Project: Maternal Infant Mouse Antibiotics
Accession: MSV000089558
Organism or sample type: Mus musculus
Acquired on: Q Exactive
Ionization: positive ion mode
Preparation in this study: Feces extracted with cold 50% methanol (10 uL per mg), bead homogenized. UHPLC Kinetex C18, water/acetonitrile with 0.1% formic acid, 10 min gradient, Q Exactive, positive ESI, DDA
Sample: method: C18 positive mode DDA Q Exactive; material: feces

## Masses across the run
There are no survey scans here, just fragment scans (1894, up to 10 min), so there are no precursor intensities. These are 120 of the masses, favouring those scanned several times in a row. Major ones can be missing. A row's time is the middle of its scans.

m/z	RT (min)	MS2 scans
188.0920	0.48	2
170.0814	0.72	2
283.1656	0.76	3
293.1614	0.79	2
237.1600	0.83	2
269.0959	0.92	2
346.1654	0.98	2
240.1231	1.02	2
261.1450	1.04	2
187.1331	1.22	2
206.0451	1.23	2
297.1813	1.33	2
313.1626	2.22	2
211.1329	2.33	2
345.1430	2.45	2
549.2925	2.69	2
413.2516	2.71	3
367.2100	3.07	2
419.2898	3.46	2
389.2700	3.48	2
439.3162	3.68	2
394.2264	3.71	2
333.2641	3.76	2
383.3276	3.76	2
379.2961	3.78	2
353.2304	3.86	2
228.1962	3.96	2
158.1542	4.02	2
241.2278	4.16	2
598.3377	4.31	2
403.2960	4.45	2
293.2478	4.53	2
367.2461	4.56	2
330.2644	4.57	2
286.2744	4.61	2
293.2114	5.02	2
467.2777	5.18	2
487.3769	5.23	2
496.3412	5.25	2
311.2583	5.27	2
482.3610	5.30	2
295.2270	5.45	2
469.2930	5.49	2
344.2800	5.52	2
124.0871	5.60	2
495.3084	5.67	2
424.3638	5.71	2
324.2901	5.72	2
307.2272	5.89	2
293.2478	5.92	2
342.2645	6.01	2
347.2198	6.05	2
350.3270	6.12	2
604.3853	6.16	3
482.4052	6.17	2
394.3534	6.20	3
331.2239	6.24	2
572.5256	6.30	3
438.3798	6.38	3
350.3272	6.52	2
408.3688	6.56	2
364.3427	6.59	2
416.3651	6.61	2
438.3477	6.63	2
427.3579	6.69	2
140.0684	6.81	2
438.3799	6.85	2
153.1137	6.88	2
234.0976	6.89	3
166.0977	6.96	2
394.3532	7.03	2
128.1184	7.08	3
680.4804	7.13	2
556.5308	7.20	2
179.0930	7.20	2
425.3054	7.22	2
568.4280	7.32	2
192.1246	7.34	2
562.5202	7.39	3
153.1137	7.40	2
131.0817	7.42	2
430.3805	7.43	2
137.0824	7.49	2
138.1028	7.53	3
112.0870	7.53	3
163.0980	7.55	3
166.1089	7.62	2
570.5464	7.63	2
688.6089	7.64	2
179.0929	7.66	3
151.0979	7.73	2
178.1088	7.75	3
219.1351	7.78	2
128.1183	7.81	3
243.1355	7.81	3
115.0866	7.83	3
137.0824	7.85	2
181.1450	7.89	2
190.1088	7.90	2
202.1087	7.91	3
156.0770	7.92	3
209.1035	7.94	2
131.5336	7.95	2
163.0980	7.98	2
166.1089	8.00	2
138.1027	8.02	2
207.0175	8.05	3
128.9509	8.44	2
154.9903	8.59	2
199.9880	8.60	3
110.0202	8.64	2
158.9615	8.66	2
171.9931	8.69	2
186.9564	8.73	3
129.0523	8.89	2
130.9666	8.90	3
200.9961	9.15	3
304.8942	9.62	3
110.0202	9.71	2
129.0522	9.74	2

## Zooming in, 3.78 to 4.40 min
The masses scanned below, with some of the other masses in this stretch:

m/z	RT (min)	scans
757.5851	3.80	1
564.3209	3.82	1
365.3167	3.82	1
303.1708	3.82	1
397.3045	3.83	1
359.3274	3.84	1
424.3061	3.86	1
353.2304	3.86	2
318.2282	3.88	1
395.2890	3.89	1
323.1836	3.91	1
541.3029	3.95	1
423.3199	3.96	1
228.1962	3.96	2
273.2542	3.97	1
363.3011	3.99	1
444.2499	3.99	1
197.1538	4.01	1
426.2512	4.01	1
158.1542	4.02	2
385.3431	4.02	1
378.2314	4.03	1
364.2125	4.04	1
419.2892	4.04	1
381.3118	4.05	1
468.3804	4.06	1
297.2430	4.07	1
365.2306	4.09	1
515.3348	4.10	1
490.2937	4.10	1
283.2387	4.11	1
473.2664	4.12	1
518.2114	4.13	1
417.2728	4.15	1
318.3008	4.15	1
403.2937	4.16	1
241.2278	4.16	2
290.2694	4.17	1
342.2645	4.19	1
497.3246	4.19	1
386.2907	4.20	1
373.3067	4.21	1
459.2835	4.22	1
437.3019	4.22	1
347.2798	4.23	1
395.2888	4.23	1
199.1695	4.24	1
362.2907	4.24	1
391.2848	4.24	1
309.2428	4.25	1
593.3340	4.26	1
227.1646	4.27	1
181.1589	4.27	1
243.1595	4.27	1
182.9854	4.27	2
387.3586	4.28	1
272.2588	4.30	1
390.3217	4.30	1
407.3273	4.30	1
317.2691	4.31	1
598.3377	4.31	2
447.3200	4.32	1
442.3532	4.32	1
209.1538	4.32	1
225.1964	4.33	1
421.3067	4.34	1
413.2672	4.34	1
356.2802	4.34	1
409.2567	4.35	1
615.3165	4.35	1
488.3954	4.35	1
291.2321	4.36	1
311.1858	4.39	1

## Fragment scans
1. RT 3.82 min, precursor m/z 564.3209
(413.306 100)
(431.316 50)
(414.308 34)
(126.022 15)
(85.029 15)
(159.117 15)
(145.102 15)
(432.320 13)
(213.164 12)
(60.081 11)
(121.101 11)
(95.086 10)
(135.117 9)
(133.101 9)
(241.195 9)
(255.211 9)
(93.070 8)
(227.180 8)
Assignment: Ion C27H50NO9S+, likely [M+NH4]+ of C27H46O9S; structure open.

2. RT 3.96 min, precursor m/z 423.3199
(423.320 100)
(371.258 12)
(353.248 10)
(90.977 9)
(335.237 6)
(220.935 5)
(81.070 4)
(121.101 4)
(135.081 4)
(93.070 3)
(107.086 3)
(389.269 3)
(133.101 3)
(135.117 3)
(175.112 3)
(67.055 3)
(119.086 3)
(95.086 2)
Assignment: The ion is C22H44N2NaO4+. This ion alone may not settle the call.

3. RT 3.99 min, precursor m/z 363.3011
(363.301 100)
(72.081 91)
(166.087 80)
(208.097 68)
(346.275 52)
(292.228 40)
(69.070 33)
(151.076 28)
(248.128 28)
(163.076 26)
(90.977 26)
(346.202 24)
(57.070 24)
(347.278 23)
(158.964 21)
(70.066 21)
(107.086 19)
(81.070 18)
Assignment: Precursor loses NH3 to 346.275. Ion formula probably C22H39N2O2+.

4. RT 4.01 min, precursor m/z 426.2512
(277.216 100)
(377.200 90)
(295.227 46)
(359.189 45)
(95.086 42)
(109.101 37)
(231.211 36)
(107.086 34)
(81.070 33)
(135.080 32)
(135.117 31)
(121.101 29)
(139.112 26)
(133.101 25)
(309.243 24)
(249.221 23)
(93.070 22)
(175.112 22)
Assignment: Ion C19H40NO7S+, likely [M+NH4]+ of C19H36O7S; structure open.

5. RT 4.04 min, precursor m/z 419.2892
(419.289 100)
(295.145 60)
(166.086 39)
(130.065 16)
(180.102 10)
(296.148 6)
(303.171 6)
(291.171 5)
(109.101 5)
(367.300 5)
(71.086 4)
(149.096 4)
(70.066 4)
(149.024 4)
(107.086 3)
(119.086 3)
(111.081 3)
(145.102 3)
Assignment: Small ions: 166.086 C9H12NO2+, 149.096 C10H13O+, 130.065 C9H8N+, 109.101 C8H13+, 71.086 C5H11+.

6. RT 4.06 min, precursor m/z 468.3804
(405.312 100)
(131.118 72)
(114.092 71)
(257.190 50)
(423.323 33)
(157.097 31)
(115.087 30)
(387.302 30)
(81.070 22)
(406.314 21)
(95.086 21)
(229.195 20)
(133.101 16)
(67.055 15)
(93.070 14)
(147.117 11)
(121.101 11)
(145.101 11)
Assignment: Precursor loses C2H7N to 423.323. Tentative formulas, best first: C26H50N3O4+ 0.63. Top candidate: [M+H]+ of C26H49N3O4. If C26H50N3O4+: peaks explained: 405.312 C24H41N2O3+, 131.118 C6H15N2O+, 114.092 C6H12NO+.

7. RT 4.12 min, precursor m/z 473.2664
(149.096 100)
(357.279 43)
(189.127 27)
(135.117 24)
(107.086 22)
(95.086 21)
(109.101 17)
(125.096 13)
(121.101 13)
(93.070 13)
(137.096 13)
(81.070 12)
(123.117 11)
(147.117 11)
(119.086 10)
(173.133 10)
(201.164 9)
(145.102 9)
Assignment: Ion formula probably C22H43NaO7P+. This ion alone may not settle the call.

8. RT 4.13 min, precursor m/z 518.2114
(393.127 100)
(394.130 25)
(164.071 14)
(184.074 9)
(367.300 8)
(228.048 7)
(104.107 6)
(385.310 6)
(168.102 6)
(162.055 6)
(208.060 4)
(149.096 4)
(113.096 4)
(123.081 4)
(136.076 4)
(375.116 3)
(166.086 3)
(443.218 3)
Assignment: Small ions: 104.107 C5H14NO+. Tentative formulas, best first: C29H32N3O4S+ 0.20.

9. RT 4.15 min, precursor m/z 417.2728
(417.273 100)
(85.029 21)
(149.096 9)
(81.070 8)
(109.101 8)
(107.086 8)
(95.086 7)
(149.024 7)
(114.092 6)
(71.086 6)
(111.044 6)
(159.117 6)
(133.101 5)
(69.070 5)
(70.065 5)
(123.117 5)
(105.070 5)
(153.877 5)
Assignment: Ion formula probably C22H38N2NaO4+. This ion alone may not settle the call.

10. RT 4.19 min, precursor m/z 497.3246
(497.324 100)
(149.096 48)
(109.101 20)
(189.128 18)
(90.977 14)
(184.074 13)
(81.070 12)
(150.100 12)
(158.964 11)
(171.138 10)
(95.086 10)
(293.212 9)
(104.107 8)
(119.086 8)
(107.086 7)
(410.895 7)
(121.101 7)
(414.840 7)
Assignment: Small ions: 171.138 C10H19O2+, 149.096 C10H13O+, 109.101 C8H13+, 95.086 C7H11+, 81.070 C6H9+.

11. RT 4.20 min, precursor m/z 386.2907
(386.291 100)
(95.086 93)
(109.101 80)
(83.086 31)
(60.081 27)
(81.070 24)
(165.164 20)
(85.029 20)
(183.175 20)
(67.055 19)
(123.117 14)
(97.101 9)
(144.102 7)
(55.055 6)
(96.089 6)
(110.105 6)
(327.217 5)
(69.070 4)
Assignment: Ion C21H40NO5+, likely [M+H]+ of C21H39NO5; structure open.

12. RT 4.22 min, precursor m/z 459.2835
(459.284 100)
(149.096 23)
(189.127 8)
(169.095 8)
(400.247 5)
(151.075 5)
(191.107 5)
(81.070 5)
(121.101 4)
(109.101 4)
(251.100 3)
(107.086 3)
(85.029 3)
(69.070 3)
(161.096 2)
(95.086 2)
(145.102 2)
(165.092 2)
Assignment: Small ions: 149.096 C10H13O+, 121.101 C9H13+, 109.101 C8H13+, 107.086 C8H11+, 81.070 C6H9+. Tentative formulas, best first: C24H40N2NaO5+ 0.09.

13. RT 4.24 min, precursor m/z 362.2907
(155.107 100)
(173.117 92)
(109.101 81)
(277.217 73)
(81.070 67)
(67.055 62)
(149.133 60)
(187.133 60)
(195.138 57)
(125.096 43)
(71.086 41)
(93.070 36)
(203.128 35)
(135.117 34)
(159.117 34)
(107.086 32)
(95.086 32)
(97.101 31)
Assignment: Ion C19H40NO5+, likely [M+NH4]+ of C19H36O5; structure open. Likely class: Fatty Acyls.

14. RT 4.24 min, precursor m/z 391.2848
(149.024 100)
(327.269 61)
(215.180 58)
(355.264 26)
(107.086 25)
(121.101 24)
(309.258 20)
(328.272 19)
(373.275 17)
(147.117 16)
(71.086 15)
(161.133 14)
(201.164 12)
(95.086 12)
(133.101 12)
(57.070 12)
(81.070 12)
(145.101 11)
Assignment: Precursor loses H2O to 373.275, 2 H2O to 355.264, CH2O2 + H2O to 327.269. [M+H]+ of C24H38O4; probably 12-Ketolithocholic acid, CC(CCC(=O)O)C1CCC2C3CCC4CC(O)CCC4(C)C3CC(=O)C12C or a near isomer. Likely class: Steroids and steroid derivatives.
Ranked candidates for C24H38O4 [M+H]+: 0.17 12-Ketolithocholic acid, CC(CCC(=O)O)C1CCC2C3CCC4CC(O)CCC4(C)C3CC(=O)C12C; 0.10 7beta-Hydroxy-12-oxo-5beta-cholan-24-oic Acid, CC(CCC(=O)O)C1CCC2C3C(O)CC4CCCCC4(C)C3CC(=O)C12C; 0.09 3beta-Hydroxy-11-oxo-5beta-cholan-24-oic Acid, CC(CCC(=O)O)C1CCC2C3CCC4CC(O)CCC4(C)C3C(=O)CC12C; 0.64 other

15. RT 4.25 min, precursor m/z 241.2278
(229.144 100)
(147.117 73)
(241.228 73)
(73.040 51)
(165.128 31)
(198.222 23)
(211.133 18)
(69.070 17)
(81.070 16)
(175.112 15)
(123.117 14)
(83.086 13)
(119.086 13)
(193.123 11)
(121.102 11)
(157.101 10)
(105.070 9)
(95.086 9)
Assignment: Precursor loses HNCO to 198.222. Ion formula probably C14H29N2O+. This scan alone may not settle the call. Much of the strong signal is not assigned to this ion.

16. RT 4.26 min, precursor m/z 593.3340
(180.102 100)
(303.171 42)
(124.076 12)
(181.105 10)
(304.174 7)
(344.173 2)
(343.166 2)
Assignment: [M+H]+ of C33H44N4O6; best candidate, uncertain: Urobilinogen, CCC1=C(C)C(Cc2[nH]c(Cc3[nH]c(CC4NC(=O)C(C)=C4CC)c(C)c3CCC(=O)O)c(CCC(=O)O)c2C)NC1=O. Likely class: Tetrapyrroles and derivatives.
Ranked candidates for C33H44N4O6 [M+H]+: 0.64 Urobilinogen, CCC1=C(C)C(Cc2[nH]c(Cc3[nH]c(CC4NC(=O)C(C)=C4CC)c(C)c3CCC(=O)O)c(CCC(=O)O)c2C)NC1=O; 0.06 CCC1=C(C)C(Cc2[nH]c(Cc3[nH]c(CC4NC(=O)C(CC)=C4C)c(C)c3CCC(=O)O)c(CCC(=O)O)c2C)NC1=O; 0.30 other

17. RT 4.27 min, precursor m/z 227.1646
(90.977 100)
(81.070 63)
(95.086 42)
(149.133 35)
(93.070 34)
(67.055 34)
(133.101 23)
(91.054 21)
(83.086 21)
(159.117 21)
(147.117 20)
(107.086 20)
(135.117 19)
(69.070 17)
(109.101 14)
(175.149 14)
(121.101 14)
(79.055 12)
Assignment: Ion C13H23O3+, likely [M+H]+ of C13H22O3; structure open.

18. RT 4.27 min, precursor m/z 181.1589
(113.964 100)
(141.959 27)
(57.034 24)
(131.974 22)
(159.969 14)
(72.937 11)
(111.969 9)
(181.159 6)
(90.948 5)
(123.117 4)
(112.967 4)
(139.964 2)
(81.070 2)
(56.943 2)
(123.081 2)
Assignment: The ion is C12H21O+. This ion alone may not settle the call. Much of the strong signal is not assigned to this ion.

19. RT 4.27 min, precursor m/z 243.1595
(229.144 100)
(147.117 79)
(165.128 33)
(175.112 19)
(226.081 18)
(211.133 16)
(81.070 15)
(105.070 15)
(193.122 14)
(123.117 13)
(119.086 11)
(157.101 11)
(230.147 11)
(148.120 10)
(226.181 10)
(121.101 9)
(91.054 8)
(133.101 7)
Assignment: Precursor loses CH4O to 211.133. Tentatively the lipid FA 12:2;O2 methyl ester (C13H22O4, [M+H]+).

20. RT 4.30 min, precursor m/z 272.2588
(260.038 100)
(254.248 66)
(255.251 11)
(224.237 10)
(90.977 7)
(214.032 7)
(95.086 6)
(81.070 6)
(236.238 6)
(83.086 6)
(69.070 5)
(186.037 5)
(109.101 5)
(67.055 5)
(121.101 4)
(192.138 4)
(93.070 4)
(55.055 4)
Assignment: Precursor loses H2O to 254.248. Ion C16H34NO2+, likely [M+H]+ of C16H33NO2; structure open. Much of the strong signal is not assigned to this ion.

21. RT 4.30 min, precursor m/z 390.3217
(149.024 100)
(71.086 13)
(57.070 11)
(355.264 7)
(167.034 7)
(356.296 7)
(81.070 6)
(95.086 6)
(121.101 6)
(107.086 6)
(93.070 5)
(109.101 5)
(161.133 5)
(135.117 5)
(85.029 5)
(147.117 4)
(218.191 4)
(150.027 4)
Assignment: Ion formula probably C21H44NO5+. This spectrum alone may not be enough to confirm it.

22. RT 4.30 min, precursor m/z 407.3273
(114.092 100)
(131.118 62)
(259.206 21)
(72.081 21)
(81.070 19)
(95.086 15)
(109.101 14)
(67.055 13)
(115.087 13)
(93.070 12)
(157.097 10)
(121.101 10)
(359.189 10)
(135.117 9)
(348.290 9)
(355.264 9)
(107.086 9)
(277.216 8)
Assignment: Fragment formulas: 259.206 C18H27O+, 131.118 C6H15N2O+, 114.092 C6H12NO+, 95.086 C7H11+, 81.070 C6H9+, 72.081 C4H10N+. Ion C24H43N2O3+, likely [M+H]+ of C24H42N2O3; structure open.

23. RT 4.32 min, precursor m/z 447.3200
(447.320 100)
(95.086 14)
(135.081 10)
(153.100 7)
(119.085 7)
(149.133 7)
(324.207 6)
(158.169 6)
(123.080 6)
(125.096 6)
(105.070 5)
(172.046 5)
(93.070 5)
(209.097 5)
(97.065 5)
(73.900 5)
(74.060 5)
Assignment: Ion formula probably C24H44N2NaO4+. This ion alone may not settle the call.

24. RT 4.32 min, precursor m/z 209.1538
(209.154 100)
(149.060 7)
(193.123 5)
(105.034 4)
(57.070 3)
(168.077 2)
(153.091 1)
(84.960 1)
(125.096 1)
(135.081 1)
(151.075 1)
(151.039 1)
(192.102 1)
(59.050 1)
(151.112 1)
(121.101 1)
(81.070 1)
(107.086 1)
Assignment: Precursor loses C4H8 to 153.091. Ion formula probably C13H21O2+. This scan alone may not settle the call.
Ranked candidates for C13H20O2 [M+H]+: 0.15 CC(=O)C=CC12OC1(C)CCCC2(C)C; 0.85 other

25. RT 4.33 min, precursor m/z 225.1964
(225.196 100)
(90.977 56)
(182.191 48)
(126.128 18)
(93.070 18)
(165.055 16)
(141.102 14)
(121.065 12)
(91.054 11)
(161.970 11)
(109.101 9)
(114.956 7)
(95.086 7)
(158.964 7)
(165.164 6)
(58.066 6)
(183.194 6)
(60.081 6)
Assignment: Precursor loses HNCO to 182.191. Ion C13H25N2O+, likely [M+H]+ of C13H24N2O; structure open. This scan alone may not settle the call.

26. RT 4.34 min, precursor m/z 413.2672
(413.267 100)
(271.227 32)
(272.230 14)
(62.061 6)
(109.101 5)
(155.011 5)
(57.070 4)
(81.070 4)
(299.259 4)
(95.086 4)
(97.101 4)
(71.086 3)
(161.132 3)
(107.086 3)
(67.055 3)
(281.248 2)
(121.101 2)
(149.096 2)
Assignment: Ion formula probably C24H38NaO4+. This scan alone may not settle the call.
Ranked candidates for C24H38O4 [M+Na]+: 0.08 3a,7k-chenodeoxy-cholic-acid, CC(CCC(=O)O)C1CCC2C3C(=O)CC4CC(O)CCC4(C)C3CCC12C; 0.04 12alpha-hydroxy-3-oxo-5beta-cholan-24-oate, CC(CCC(=O)O)C1CCC2C3CCC4CC(=O)CCC4(C)C3CC(O)C12C; 0.88 other

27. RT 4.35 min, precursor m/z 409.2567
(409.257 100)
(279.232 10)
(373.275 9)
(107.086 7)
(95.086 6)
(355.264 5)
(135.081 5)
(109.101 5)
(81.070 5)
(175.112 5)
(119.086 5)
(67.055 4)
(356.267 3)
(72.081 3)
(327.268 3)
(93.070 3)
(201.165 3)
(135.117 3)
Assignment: Ion C21H38NaO6+, likely [M+Na]+ of C21H38O6; structure open. This ion alone may not settle the call.

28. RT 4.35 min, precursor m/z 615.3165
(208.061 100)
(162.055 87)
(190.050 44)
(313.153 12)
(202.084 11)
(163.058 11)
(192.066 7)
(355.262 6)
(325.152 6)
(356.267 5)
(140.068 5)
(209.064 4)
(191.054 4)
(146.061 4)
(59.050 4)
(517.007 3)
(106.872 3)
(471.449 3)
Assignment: [M+Na]+ of C33H44N4O6; best candidate, uncertain: Urobilinogen, CCC1=C(C)C(Cc2[nH]c(Cc3[nH]c(CC4NC(=O)C(C)=C4CC)c(C)c3CCC(=O)O)c(CCC(=O)O)c2C)NC1=O. Likely class: Tetrapyrroles and derivatives. This scan alone may not settle the call.
Ranked candidates for C33H44N4O6 [M+Na]+: 0.69 Urobilinogen, CCC1=C(C)C(Cc2[nH]c(Cc3[nH]c(CC4NC(=O)C(C)=C4CC)c(C)c3CCC(=O)O)c(CCC(=O)O)c2C)NC1=O; 0.07 CCC1=C(C)C(Cc2[nH]c(Cc3[nH]c(CC4NC(=O)C(CC)=C4C)c(C)c3CCC(=O)O)c(CCC(=O)O)c2C)NC1=O; 0.24 other

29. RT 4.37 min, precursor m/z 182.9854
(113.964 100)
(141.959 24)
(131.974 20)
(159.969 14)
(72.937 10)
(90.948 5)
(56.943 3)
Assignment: Likely inorganic or metal-containing ion.

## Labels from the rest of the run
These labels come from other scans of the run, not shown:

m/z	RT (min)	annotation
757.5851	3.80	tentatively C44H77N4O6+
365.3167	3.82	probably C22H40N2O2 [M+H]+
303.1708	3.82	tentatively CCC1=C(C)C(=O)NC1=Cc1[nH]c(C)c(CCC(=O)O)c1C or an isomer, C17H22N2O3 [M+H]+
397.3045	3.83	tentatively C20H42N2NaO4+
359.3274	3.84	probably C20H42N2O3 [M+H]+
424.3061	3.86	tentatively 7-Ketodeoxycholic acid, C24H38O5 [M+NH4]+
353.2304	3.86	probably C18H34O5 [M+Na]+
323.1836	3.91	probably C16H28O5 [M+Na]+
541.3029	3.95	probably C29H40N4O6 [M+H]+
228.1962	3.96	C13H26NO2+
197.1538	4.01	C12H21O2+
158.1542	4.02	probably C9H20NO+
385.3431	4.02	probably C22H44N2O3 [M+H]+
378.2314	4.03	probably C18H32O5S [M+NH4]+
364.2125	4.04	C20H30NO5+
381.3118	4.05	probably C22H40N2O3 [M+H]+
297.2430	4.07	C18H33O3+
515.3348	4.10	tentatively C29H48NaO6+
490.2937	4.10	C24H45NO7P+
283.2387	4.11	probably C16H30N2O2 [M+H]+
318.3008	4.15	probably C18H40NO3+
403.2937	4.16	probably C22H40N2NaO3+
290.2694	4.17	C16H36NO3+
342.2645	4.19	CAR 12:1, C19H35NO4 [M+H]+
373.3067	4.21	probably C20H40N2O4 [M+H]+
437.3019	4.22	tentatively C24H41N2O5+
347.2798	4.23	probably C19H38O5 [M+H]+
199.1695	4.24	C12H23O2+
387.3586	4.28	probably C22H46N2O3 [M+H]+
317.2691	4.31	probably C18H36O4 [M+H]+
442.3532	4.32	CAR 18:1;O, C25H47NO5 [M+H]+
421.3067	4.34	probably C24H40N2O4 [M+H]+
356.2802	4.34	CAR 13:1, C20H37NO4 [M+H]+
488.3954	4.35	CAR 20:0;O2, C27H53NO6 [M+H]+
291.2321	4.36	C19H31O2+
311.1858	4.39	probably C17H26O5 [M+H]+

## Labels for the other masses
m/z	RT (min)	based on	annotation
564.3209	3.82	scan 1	probably C27H46O9S [M+NH4]+
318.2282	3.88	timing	probably [M+NH4]+ of the molecule that gives 323.1836 (C16H28O5)
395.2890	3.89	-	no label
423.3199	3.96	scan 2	probably C22H44N2NaO4+
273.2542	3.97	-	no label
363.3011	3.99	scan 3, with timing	probably [M+H-H2O]+ of the molecule that gives 381.3118 (C22H40N2O3)
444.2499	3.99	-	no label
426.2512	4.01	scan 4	probably C19H36O7S [M+NH4]+
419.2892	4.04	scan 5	no label
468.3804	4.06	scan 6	no label
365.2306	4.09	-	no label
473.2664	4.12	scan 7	tentatively C22H43NaO7P+
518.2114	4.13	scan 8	no label
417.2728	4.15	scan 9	tentatively C22H38N2NaO4+
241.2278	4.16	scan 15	tentatively C14H29N2O+ (the spectrum may be mixed)
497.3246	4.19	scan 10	no label
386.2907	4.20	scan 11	probably C21H39NO5 [M+H]+
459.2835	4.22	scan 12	no label
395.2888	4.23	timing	probably [M+Na]+ of the molecule that gives 373.3067 (C20H40N2O4)
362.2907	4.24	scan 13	probably C19H36O5 [M+NH4]+
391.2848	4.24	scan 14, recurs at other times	likely 12-Ketolithocholic acid or an isomer, C24H38O4 [M+H]+ (perhaps background, or a peak's tail)
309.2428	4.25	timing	probably [M+H-2H2O]+ of the molecule that gives 362.2907 (C19H36O5)
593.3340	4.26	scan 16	tentatively Urobilinogen, C33H44N4O6 [M+H]+
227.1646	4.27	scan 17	probably C13H22O3 [M+H]+
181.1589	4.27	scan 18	probably C12H21O+ (the spectrum may be mixed)
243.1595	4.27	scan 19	tentatively FA 12:2;O2 methyl ester, C13H22O4 [M+H]+
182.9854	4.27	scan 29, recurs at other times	probably an inorganic or metal-containing ion (perhaps background, or a peak's tail)
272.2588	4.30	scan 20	probably C16H33NO2 [M+H]+ (the spectrum may be mixed)
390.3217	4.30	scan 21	tentatively C21H44NO5+
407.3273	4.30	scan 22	probably C24H42N2O3 [M+H]+
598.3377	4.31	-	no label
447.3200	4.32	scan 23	tentatively C24H44N2NaO4+
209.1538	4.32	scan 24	tentatively C13H21O2+
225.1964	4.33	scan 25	probably C13H24N2O [M+H]+
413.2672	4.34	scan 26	tentatively C24H38NaO4+
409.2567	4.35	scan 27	probably C21H38O6 [M+Na]+
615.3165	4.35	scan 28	tentatively Urobilinogen, C33H44N4O6 [M+Na]+

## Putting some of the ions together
- At 3.91 min, 2 masses probably come from one molecule, C16H28O5: 323.1836 [M+Na]+ and 318.2282 [M+NH4]+.
- At 4.05 min, 2 masses probably come from one molecule, C22H40N2O3: 381.3118 [M+H]+ and 363.3011 [M+H-H2O]+.
- At 4.21 min, 2 masses probably come from one molecule, C20H40N2O4: 373.3067 [M+H]+ and 395.2888 [M+Na]+.
- At 4.24 min, 2 masses probably come from one molecule, C19H36O5: 362.2907 [M+NH4]+ and 309.2428 [M+H-2H2O]+.